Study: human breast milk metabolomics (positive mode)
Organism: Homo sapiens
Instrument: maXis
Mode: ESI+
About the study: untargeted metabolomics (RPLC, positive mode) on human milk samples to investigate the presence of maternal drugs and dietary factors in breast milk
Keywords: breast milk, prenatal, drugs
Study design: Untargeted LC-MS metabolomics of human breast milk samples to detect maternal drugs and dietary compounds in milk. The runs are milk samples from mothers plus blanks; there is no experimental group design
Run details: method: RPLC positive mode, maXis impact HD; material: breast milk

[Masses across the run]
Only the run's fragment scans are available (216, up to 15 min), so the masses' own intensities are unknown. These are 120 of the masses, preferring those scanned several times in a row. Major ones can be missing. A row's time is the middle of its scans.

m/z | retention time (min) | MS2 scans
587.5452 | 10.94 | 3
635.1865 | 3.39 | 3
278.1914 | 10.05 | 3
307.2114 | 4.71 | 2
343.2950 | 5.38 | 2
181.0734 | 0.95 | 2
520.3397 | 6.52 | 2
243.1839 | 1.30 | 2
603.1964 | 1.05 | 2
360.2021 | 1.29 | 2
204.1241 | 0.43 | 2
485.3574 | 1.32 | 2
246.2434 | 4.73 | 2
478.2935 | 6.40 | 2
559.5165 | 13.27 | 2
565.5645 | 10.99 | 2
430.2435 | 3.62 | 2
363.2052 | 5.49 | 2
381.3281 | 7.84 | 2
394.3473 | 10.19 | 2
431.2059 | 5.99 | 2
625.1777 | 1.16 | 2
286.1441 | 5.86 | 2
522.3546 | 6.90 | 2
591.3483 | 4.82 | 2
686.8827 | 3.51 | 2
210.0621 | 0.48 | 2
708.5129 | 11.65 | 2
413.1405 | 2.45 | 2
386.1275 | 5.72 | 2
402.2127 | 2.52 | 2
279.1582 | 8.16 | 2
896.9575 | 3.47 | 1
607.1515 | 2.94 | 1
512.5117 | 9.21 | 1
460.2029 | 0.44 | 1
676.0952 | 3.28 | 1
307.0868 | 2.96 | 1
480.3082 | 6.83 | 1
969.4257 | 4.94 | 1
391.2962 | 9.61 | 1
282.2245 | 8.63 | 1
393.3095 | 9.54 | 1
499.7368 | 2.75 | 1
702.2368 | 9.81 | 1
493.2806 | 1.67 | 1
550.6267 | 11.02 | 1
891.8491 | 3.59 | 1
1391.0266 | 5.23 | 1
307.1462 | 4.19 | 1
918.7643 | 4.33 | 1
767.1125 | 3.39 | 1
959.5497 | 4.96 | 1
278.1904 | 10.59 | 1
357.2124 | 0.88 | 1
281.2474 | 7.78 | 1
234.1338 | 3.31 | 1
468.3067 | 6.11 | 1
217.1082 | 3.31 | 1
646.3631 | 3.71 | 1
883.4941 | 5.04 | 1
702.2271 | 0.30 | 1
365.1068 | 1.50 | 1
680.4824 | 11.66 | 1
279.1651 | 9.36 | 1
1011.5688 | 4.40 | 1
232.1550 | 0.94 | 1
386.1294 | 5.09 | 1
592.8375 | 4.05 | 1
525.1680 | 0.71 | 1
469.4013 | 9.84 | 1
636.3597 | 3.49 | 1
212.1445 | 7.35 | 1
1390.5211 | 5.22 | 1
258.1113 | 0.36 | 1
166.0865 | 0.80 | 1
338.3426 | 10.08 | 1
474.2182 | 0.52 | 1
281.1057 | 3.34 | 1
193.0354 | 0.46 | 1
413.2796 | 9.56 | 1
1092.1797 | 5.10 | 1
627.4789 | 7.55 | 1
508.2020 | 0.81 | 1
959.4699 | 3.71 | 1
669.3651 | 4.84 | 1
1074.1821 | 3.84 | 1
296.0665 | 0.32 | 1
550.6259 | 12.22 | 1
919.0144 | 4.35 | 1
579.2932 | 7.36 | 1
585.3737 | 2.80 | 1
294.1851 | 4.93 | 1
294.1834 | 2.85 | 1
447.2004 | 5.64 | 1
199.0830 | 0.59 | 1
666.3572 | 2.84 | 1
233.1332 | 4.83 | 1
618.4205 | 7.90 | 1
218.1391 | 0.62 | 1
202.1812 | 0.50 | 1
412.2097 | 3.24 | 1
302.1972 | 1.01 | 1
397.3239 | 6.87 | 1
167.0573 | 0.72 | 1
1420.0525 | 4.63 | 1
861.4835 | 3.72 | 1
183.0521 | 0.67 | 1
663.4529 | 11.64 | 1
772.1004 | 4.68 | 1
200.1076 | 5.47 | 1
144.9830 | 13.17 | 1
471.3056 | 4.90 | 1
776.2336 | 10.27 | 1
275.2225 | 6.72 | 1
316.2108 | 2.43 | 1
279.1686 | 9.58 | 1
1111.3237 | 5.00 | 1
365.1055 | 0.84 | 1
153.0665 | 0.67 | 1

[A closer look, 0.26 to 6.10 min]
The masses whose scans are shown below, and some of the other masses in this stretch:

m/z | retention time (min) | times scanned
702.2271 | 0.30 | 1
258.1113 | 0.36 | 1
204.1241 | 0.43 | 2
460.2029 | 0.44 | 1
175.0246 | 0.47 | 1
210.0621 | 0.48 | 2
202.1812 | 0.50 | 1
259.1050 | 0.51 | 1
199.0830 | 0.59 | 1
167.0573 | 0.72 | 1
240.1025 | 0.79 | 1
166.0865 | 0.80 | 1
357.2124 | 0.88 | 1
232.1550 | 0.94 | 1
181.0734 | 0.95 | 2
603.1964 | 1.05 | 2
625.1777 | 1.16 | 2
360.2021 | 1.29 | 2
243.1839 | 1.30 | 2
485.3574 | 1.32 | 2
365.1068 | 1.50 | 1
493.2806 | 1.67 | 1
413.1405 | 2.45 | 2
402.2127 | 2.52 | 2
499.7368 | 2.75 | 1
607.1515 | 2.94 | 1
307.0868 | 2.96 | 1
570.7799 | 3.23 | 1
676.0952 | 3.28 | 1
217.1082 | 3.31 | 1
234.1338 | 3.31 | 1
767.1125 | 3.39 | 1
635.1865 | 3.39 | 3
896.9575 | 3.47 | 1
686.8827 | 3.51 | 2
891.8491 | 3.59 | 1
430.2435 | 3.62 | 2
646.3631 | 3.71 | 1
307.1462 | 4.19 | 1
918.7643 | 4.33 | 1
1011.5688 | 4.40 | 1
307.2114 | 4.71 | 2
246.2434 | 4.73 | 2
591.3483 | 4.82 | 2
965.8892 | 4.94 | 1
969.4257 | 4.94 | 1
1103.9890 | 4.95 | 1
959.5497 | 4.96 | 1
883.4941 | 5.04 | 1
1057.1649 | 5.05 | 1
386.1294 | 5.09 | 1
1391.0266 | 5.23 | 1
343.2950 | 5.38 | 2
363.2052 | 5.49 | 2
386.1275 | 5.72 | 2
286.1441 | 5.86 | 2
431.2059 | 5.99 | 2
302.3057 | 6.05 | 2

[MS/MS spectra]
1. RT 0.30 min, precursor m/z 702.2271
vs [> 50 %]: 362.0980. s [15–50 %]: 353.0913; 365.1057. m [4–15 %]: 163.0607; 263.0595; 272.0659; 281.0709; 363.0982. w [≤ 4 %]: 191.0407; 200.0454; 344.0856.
Candidate ion formulas, none certain: C30H40NO18+ 0.26.

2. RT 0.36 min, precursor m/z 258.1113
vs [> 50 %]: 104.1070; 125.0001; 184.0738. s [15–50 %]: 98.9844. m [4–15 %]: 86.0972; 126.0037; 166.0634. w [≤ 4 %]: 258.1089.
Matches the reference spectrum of Glycero-3-phosphocholine. Formula C8H20NO6P, ion [M+H]+, structure C(OP(=O)([O-])OCC[N+](C)(C)C)C(O)CO. (Lipids and lipid-like molecules > Glycerophospholipids).
Fragment ions:
258.1089: C8H21NO6P+ precursor
184.0738: C5H15NO4P+ phosphocholine head group
166.0634: C5H13NO3P+
125.0001: C2H6O4P+
104.1070: C5H14NO+ choline
98.9844: H4O4P+
86.0972: C5H12N+

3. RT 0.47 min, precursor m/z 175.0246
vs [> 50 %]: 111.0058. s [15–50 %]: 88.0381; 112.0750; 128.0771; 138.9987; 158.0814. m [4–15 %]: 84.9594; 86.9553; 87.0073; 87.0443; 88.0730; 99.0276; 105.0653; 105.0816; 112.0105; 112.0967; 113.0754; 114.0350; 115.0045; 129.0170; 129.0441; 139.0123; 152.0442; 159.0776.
Best ion formula, uncertain: C6H7O6+. Much of the strong signal is not assigned to this ion.

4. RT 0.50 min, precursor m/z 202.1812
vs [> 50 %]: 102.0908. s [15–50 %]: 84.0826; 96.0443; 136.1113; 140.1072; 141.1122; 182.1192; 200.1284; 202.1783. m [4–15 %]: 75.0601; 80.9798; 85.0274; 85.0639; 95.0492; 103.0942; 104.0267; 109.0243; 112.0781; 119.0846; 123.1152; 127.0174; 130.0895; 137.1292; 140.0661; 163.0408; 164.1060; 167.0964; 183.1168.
Best ion formula, uncertain: C11H24NO2+.
Fragment ions:
202.1783: C11H24NO2+ precursor
140.1072: C8H14NO+
136.1113: C9H14N+
102.0908: C5H12NO+
95.0492: C6H7O+
85.0639: C5H9O+
85.0274: C4H5O2+
84.0826: C5H10N+

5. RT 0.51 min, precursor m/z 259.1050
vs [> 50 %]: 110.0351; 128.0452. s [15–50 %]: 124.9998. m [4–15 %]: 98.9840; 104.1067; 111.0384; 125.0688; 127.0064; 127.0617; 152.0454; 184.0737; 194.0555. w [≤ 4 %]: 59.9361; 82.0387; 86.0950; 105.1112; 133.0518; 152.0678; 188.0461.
Likely Acadesine, NC(=O)c1ncn(C2OC(CO)C(O)C2O)c1N (C9H14N4O5, [M+H]+).
Fragment ions:
194.0555: C8H8N3O3+
152.0454: C6H6N3O2+
128.0452: C4H6N3O2+
127.0617: C4H7N4O+
124.9998: C4HN2O3+
110.0351: C4H4N3O+
Candidates for C9H14N4O5 [M+H]+, with the chance of each:
Acadesine, NC(=O)c1ncn(C2OC(CO)C(O)C2O)c1N (70%)
NC(=O)c1[nH]cnc1NC1OC(CO)C(O)C1O (in silico) (3%)
not listed (27%)

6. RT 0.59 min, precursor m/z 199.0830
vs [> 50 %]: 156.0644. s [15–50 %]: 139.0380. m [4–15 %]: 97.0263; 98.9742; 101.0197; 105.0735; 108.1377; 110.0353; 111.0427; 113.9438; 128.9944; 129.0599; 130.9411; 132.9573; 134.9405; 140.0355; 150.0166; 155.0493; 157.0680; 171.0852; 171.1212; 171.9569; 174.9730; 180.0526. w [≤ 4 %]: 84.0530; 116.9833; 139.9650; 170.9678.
Best ion formula, uncertain: C7H11N4O3+. Another ion of the same compound would help confirm this.
Fragment ions:
140.0355: C6H6NO3+
110.0353: C4H4N3O+

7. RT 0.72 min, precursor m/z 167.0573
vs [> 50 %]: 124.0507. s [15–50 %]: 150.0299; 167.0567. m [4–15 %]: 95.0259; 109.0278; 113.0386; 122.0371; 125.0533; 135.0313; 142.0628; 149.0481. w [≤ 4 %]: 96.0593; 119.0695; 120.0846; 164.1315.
Best ion formula, uncertain: C6H7N4O2+. This scan alone may not settle the call.
Fragment ions:
167.0567: C6H7N4O2+ precursor
150.0299: C6H4N3O2+
135.0313: C5H3N4O+
124.0507: C5H6N3O+
Candidates for C6H6N4O2 [M+H]+, with the chance of each:
3-Methylxanthine, Cn1c(=O)[nH]c(=O)c2[nH]cnc21 (18%)
1-Methylxanthine, Cn1c(=O)[nH]c2nc[nH]c2c1=O (5%)
not listed (77%)

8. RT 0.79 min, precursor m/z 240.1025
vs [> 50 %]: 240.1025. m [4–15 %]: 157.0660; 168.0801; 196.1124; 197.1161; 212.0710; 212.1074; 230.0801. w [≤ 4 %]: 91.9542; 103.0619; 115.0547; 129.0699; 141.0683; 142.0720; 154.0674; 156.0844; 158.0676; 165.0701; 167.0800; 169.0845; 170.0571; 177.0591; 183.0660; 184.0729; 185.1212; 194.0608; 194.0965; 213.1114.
Best ion formula, uncertain: C15H14NO2+.
Fragment ions:
240.1025: C15H14NO2+ precursor
212.1074: C14H14NO+
212.0710: C13H10NO2+
196.1124: C14H14N+
194.0965: C14H12N+
194.0608: C13H8NO+
168.0801: C12H10N+
165.0701: C13H9+
157.0660: C11H9O+
129.0699: C10H9+
115.0547: C9H7+

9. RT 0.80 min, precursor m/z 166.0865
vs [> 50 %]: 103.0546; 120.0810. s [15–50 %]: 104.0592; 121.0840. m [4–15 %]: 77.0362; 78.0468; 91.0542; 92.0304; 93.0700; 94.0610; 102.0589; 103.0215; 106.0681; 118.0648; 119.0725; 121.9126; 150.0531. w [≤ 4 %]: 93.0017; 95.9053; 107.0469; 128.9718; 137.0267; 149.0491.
Tentatively Phenylalanine, NC(Cc1ccccc1)C(=O)O (C9H11NO2, [M+H]+).
Fragment ions:
120.0810: C8H10N+
118.0648: C8H8N+
103.0546: C8H7+
93.0700: C7H9+
91.0542: C7H7+
Candidates for C9H11NO2 [M+H]+, with the chance of each:
Phenylalanine, NC(Cc1ccccc1)C(=O)O (65%)
not listed (35%)

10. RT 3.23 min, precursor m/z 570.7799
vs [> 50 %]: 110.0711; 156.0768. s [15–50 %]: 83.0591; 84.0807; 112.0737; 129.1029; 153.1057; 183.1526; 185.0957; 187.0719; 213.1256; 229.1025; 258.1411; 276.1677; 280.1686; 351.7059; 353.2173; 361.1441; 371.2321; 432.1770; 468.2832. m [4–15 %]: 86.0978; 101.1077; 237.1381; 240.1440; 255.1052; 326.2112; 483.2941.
By mass alone: 101.1077 C5H13N2+, 86.0978 C5H12N+, 84.0807 C5H10N+. Possible markers: 84.0807 (lysine or pipecolate immonium).

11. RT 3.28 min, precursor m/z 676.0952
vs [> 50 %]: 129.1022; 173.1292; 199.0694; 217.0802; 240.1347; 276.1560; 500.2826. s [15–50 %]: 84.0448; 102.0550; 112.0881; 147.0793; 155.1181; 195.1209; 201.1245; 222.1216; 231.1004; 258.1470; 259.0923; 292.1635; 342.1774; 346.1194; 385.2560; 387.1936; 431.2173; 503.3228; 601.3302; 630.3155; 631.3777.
By mass alone: 102.0550 C4H8NO2+, 84.0448 C4H6NO+. Possible markers: 84.0448 (glutamate or glutamine fragment).

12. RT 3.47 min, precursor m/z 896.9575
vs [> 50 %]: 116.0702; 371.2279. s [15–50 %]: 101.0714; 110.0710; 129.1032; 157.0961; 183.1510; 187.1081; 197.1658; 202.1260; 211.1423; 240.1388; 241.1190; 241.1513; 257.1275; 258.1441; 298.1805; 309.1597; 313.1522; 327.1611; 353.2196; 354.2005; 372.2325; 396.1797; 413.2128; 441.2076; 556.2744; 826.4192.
By mass alone: 116.0702 C5H10NO2+, 101.0714 C4H9N2O+.

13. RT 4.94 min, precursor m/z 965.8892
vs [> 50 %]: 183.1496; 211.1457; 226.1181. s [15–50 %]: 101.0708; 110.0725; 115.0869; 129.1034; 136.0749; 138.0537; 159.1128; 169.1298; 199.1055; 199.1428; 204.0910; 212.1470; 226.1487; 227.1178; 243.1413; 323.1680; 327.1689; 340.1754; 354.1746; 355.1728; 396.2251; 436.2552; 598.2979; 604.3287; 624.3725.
By mass alone: 115.0869 C5H11N2O+, 101.0708 C4H9N2O+.

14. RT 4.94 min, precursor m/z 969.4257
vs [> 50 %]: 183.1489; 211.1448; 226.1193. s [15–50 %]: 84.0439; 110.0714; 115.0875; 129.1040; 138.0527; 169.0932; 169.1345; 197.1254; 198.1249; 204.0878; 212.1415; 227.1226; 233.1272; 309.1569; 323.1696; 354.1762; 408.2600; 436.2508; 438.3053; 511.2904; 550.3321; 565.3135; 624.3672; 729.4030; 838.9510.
By mass alone: 129.1040 C6H13N2O+, 115.0875 C5H11N2O+.

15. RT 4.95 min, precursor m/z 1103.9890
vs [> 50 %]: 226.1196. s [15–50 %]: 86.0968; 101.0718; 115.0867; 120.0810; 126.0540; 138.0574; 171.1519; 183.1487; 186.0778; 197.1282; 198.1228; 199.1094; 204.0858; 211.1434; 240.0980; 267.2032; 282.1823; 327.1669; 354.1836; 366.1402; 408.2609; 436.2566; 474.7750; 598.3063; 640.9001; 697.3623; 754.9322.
By mass alone: 115.0867 C5H11N2O+, 101.0718 C4H9N2O+, 86.0968 C5H12N+. Possible markers: 86.0968 (leucine or isoleucine immonium).

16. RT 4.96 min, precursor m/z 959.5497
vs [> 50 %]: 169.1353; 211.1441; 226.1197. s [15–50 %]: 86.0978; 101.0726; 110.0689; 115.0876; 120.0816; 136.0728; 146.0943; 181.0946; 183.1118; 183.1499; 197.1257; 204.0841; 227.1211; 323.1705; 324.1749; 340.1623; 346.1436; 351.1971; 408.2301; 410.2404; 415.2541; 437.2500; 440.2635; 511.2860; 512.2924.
By mass alone: 169.1353 C9H17N2O+, 120.0816 C8H10N+, 115.0876 C5H11N2O+, 101.0726 C4H9N2O+, 86.0978 C5H12N+. Possible markers: 120.0816 (phenylalanine immonium), 86.0978 (leucine or isoleucine immonium).

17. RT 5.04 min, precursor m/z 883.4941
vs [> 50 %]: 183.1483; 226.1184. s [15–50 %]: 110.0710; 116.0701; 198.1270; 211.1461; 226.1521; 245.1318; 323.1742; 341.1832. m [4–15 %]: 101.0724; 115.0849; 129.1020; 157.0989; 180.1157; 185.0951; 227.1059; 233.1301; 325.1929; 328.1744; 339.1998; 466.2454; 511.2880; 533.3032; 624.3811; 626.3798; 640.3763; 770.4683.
By mass alone: 116.0701 C5H10NO2+, 101.0724 C4H9N2O+.

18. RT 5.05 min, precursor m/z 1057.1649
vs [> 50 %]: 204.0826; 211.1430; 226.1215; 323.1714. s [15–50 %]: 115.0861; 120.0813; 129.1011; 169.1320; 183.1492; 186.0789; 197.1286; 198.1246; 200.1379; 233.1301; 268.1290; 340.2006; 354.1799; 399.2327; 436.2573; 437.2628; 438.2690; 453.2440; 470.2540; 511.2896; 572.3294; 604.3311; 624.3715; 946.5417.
By mass alone: 120.0813 C8H10N+, 115.0861 C5H11N2O+. Possible markers: 120.0813 (phenylalanine immonium).

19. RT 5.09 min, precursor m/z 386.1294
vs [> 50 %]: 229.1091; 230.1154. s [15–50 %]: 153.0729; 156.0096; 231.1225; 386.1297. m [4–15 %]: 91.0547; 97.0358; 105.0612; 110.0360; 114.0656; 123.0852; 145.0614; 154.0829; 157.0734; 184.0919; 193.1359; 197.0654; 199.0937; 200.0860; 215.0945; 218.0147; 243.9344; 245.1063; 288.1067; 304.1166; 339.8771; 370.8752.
C18H20N5O3S+; most likely C18H19N5O3S as [M+H]+. No structure assigned.
Fragment ions:
386.1297: C18H20N5O3S+ precursor
288.1067: C16H18NO2S+
229.1091: C12H13N4O+
200.0860: C8H14N3OS+
157.0734: C5H9N4O2+
153.0729: C9H13S+
145.0614: C5H9N2O3+
114.0656: C4H8N3O+
110.0360: C4H4N3O+
91.0547: C7H7+
Candidates for C18H19N5O3S [M+H]+, with the chance of each:
COc1ccc(C)c(Nc2nccnc2NS(=O)(=O)c2cccc(N)c2)c1 (7%)
Nc1ccc(S(=O)(=O)Nc2nc3ccccc3nc2N2CCOCC2)cc1 (5%)
not listed (88%)

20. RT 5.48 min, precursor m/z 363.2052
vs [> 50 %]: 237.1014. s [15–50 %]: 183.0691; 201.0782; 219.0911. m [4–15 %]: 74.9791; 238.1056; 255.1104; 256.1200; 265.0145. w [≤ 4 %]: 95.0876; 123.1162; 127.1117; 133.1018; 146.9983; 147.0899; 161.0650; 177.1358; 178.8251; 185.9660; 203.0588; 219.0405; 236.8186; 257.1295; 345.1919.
Candidate ion formulas, none certain: C18H27N4O4+ 0.09.

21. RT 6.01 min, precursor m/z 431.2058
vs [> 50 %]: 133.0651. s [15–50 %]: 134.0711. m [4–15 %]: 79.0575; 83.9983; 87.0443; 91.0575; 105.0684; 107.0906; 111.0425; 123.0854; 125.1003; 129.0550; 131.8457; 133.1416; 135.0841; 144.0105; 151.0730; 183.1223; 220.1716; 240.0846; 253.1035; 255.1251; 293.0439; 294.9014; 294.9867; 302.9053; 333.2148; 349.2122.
Best ion formula, uncertain: C24H31O7+. This scan alone may not settle the call.
Fragment ions:
255.1251: C13H19O5+
133.0651: C9H9O+
129.0550: C6H9O3+
87.0443: C4H7O2+

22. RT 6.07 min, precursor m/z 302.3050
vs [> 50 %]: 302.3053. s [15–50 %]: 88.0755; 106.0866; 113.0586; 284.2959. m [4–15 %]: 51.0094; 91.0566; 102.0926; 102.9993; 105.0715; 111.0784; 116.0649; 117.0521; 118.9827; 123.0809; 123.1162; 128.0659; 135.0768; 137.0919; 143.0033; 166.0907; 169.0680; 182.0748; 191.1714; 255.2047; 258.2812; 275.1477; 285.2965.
Best ion formula, uncertain: C18H40NO2+.

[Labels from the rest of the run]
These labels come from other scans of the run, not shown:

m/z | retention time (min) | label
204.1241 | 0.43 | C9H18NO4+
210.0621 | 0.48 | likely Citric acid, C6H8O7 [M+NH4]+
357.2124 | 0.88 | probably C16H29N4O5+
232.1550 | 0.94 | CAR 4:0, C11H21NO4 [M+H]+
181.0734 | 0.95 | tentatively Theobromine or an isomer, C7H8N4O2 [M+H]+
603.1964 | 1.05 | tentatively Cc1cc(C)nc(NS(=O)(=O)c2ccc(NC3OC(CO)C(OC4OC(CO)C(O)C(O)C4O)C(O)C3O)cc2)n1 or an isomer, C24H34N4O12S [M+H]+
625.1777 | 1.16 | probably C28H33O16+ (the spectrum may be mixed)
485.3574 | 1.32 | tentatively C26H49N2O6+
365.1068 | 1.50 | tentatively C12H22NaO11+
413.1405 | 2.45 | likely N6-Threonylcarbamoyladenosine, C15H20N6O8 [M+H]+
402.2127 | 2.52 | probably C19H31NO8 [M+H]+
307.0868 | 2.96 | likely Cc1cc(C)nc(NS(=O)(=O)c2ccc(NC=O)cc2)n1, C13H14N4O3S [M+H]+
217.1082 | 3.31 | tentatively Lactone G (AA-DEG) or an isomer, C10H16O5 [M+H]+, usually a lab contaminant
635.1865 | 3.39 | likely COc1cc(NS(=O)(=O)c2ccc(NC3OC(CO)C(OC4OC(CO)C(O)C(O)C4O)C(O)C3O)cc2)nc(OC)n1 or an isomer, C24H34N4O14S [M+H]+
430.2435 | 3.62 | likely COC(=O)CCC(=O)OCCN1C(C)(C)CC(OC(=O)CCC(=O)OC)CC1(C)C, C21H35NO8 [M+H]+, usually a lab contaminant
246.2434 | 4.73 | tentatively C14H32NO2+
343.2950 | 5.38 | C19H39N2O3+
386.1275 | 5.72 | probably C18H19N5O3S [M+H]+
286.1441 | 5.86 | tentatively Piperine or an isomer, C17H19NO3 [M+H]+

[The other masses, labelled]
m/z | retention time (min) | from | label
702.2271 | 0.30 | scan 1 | unknown
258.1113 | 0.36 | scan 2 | putatively Glycero-3-phosphocholine, C8H20NO6P [M+H]+
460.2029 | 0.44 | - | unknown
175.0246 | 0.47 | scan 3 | tentatively C6H7O6+ (the spectrum may be mixed)
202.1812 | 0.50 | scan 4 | tentatively C11H24NO2+
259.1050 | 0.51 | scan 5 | likely Acadesine, C9H14N4O5 [M+H]+
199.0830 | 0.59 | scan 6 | tentatively C7H11N4O3+
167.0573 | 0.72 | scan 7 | tentatively C6H7N4O2+
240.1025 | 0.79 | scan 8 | tentatively C15H14NO2+
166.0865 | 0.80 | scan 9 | tentatively Phenylalanine, C9H11NO2 [M+H]+
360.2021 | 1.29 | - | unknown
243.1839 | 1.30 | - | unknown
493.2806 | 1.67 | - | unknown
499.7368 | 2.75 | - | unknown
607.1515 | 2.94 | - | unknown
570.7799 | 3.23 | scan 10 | unknown
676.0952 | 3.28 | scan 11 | unknown
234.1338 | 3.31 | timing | probably [M+NH4]+ of the molecule that gives 217.1082 (tentatively Lactone G (AA-DEG) or an isomer), usually a lab contaminant
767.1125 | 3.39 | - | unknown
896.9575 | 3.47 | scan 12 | unknown
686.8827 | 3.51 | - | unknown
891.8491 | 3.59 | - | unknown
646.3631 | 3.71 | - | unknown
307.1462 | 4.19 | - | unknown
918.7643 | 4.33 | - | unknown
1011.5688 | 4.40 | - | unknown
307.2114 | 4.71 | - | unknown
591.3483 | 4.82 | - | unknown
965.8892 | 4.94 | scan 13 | unknown
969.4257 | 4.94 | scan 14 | unknown
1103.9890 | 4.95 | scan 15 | unknown
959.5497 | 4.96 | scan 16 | unknown
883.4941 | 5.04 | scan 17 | unknown
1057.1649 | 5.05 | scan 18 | unknown
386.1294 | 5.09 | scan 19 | probably C18H19N5O3S [M+H]+
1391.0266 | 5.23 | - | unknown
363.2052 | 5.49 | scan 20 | unknown
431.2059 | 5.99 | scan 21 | tentatively C24H31O7+
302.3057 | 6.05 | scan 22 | tentatively C18H40NO2+

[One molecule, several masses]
- At 3.31 min, 2 masses probably come from one molecule, tentatively Lactone G (AA-DEG) or an isomer (C10H16O5), usually a lab contaminant: 217.1082 [M+H]+ and 234.1338 [M+NH4]+.